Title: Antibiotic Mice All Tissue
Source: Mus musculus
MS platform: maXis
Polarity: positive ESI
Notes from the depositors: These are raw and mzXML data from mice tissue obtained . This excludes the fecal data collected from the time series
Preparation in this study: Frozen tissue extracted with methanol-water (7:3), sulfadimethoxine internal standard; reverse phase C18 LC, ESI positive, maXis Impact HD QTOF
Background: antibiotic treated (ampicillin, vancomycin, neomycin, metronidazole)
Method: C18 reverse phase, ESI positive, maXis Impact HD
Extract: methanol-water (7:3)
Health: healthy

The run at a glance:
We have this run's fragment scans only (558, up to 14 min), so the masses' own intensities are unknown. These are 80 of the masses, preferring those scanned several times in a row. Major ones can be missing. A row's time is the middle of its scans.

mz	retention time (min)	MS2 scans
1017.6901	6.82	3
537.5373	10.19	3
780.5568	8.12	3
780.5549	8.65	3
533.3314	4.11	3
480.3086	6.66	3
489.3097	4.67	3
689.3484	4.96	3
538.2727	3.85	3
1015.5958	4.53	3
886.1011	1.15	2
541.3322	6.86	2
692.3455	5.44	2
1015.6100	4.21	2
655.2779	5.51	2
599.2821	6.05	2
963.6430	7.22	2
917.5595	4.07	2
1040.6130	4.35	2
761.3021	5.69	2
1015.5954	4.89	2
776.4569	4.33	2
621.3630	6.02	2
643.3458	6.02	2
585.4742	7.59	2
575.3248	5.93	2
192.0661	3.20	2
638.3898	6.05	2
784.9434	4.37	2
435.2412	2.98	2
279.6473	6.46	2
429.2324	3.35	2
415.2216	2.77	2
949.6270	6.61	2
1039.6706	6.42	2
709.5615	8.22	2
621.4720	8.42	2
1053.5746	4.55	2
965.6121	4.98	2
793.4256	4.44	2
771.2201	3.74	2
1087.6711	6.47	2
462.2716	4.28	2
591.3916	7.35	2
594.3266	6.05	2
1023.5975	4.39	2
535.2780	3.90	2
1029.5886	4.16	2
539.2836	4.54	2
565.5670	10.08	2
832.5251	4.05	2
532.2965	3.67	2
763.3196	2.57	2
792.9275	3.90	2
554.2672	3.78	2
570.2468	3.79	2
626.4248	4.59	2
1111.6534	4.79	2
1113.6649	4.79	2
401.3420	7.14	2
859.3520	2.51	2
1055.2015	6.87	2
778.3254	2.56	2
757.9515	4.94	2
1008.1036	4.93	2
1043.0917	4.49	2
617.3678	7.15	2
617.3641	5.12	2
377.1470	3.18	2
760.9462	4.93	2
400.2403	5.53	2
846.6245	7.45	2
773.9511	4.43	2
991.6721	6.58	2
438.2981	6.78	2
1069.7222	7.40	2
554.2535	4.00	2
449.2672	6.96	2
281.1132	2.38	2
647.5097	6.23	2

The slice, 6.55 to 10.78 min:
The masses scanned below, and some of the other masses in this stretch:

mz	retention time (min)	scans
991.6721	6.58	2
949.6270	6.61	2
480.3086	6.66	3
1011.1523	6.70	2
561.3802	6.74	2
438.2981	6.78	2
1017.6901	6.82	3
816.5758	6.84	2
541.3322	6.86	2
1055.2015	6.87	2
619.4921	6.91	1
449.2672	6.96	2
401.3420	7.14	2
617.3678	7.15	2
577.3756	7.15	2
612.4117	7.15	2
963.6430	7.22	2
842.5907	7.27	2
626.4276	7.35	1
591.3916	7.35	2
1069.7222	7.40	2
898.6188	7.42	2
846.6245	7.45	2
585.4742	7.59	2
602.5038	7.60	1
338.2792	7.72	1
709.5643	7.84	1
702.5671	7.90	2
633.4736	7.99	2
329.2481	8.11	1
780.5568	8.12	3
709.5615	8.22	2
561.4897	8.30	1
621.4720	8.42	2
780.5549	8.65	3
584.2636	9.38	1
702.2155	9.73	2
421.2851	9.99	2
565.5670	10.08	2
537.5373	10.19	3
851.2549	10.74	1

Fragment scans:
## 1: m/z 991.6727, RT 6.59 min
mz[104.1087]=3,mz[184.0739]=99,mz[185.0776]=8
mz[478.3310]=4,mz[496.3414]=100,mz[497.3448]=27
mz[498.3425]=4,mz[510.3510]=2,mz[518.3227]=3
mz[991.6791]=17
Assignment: The ion is C48H101N2O14P2+. Confidence 0.98. Class: Glycerophospholipids.
Peak formulas, by exact mass:
  991.6791 precursor
  184.0739 C5H15NO4P+

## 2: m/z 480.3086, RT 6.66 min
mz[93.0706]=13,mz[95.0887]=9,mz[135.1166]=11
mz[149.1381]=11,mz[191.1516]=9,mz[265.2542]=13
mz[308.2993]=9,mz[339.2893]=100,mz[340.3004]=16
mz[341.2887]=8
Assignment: The ion is C23H47NO7P+. Confidence 0.99. Class: Glycerophospholipids.
Peak formulas, by exact mass:
  339.2893 C21H39O3+
  265.2542 C18H33O+
  135.1166 C10H15+
  93.0706 C7H9+

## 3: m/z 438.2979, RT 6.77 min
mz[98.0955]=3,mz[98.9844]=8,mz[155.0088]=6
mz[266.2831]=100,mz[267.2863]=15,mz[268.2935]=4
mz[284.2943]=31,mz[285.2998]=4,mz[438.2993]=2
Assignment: Tentative: LPE O-16:1 (C21H44NO6P, [M+H]+). Class: ether lysophosphatidylethanolamine.
Peak formulas, by exact mass:
  438.2993 precursor
  284.2943 C18H38NO+
  266.2831 C18H36N+
  98.9844 H4O4P+
  98.0955 C6H12N+

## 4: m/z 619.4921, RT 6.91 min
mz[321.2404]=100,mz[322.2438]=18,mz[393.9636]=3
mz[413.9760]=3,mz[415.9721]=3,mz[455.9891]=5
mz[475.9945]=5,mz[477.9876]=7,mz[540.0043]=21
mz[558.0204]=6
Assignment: The ion is C36H68NaO6+. Confidence 0.90.

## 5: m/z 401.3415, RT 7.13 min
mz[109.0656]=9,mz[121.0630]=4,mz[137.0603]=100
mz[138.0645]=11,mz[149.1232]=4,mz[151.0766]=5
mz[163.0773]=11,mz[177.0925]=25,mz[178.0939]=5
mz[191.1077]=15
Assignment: The ion is C27H45O2+. Confidence 0.99. Class: Prenol lipids.
Peak formulas, by exact mass:
  191.1077 C12H15O2+
  177.0925 C11H13O2+
  163.0773 C10H11O2+
  151.0766 C9H11O2+
  137.0603 C8H9O2+
  109.0656 C7H9O+

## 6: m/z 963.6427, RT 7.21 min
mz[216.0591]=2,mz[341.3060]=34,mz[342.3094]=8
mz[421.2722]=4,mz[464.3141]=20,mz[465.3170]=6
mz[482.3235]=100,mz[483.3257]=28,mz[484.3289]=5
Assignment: The ion is C46H97N2O14P2+. Confidence 0.95. Class: Glycerophospholipids.

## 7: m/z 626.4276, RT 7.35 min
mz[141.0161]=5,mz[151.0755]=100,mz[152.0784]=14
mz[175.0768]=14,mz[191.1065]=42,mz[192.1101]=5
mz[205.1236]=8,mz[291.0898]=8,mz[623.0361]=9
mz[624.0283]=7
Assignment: Ion C34H60NO9+, likely [M+NH4]+ of C34H56O9; structure open. Confidence 0.94. Class: Prenol lipids.
Peak formulas, by exact mass:
  205.1236 C13H17O2+
  191.1065 C12H15O2+
  175.0768 C11H11O2+
  151.0755 C9H11O2+

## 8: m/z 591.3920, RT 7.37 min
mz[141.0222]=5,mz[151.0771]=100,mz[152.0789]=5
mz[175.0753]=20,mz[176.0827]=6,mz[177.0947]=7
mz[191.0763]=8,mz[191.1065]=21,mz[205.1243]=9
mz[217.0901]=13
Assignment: Comes out with scan 7, and the two masses fit one molecule, C34H56O9, as [M+NH4]+ there and [M+H-H2O]+ here. The ion is then C34H55O8+.
Peak formulas, by exact mass:
  205.1243 C13H17O2+
  191.1065 C12H15O2+
  175.0753 C11H11O2+
  151.0771 C9H11O2+

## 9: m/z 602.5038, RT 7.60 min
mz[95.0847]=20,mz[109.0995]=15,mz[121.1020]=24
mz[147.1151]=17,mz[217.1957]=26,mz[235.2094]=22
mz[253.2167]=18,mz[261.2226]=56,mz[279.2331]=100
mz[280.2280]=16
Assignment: Tentative composition C34H68NO7+. This ion alone may not settle the call. Confidence 0.52.
Peak formulas, by exact mass:
  280.2280 C17H30NO2+
  279.2331 C18H31O2+
  261.2226 C18H29O+
  253.2167 C16H29O2+
  217.1957 C16H25+
  121.1020 C9H13+
  95.0847 C7H11+

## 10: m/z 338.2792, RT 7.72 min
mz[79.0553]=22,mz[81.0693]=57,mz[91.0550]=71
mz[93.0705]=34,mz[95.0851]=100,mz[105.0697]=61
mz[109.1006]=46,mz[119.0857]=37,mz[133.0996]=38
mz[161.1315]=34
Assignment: Fragments with one fitting formula: 93.0705 C7H9+, 91.0550 C7H7+, 79.0553 C6H7+. Often a marker: 91.0550 (benzyl or tropylium); isomers are possible. No confident formula. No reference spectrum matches.

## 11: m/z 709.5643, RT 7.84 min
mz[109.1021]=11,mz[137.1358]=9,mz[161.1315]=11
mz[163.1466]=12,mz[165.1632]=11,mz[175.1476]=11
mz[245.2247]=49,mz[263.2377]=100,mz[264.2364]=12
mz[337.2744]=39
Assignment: The ion is C42H77O8+. Confidence 1.00.
Peak formulas, by exact mass:
  337.2744 C21H37O3+
  263.2377 C18H31O+
  175.1476 C13H19+
  165.1632 C12H21+
  161.1315 C12H17+
  109.1021 C8H13+

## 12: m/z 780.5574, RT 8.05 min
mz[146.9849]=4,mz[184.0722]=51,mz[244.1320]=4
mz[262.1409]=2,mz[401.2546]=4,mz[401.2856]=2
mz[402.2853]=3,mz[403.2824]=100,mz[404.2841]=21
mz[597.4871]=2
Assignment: Lipid PC 36:5 (C44H78NO8P, [M+H]+); chains and positions are not fixed. Confidence 0.94.
Peak formulas, by exact mass:
  403.2824 C25H39O4+
  184.0722 C5H15NO4P+

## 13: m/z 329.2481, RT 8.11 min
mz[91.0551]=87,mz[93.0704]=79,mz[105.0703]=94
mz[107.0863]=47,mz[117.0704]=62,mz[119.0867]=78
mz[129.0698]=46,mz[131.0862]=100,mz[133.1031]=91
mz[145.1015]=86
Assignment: The ion is C22H33O2+. Confidence 1.00.
Peak formulas, by exact mass:
  145.1015 C11H13+
  133.1031 C10H13+
  131.0862 C10H11+
  129.0698 C10H9+
  119.0867 C9H11+
  117.0704 C9H9+
  107.0863 C8H11+
  105.0703 C8H9+
  93.0704 C7H9+
  91.0551 C7H7+

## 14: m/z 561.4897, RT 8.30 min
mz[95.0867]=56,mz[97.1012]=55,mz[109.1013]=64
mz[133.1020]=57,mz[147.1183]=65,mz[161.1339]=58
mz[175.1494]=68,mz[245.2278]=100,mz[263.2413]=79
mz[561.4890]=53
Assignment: The ion is C36H65O4+. Confidence 1.00. Class: Fatty Acyls.
Peak formulas, by exact mass:
  561.4890 precursor
  245.2278 C18H29+
  175.1494 C13H19+
  161.1339 C12H17+
  147.1183 C11H15+
  133.1020 C10H13+
  109.1013 C8H13+
  97.1012 C7H13+
  95.0867 C7H11+

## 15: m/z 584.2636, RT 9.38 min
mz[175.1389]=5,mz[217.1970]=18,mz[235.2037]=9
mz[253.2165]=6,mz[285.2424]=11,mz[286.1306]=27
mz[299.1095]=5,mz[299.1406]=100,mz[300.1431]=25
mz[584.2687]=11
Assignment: Ranked ion formulas (unconfirmed): C33H39NNaO7+ 0.08. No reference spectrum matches.

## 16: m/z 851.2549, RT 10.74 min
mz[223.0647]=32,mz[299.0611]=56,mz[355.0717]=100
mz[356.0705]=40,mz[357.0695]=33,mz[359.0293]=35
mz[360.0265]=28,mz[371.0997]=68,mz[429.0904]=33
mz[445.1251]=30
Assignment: Likely siloxane background ion. Confidence 0.95.

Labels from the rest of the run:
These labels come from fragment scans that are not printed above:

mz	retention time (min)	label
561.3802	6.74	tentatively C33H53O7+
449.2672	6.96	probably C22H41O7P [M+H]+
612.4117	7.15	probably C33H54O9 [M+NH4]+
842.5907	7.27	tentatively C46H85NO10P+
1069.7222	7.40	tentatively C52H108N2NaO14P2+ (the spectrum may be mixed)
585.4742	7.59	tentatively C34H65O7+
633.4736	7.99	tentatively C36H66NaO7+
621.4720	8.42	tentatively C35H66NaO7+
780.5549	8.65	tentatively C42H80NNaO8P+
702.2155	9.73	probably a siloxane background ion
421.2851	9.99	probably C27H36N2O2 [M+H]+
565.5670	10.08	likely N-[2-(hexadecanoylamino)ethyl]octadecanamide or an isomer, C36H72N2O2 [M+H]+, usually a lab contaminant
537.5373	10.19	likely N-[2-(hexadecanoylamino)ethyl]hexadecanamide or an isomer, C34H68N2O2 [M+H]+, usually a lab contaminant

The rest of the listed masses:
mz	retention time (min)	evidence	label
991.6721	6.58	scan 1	C48H101N2O14P2+
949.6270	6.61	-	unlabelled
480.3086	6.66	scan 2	C23H47NO7P+
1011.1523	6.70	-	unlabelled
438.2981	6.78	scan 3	tentatively LPE O-16:1 or an isomer, C21H44NO6P [M+H]+
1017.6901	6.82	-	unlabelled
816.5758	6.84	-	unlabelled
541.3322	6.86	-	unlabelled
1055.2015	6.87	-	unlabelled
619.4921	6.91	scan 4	C36H68NaO6+
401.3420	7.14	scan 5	C27H45O2+
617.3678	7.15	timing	probably [M+Na]+ of the molecule that gives 612.4117 (C33H54O9)
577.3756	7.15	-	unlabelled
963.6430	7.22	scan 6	C46H97N2O14P2+
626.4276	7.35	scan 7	probably C34H56O9 [M+NH4]+
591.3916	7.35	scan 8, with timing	probably [M+H-H2O]+ of the molecule that gives 626.4276 (C34H56O9)
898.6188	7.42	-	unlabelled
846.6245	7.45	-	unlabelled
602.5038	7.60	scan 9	tentatively C34H68NO7+
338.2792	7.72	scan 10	unlabelled
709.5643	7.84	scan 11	C42H77O8+
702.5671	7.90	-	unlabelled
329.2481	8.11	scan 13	C22H33O2+
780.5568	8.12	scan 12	PC 36:5, C44H78NO8P [M+H]+
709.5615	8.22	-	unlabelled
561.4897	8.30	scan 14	C36H65O4+
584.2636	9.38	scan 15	unlabelled
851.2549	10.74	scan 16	probably a siloxane background ion

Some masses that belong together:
- At 7.15 min, 2 masses probably come from one molecule, C33H54O9: 612.4117 [M+NH4]+ and 617.3678 [M+Na]+.
- At 7.35 min, 2 masses probably come from one molecule, C34H56O9: 626.4276 [M+NH4]+ and 591.3916 [M+H-H2O]+.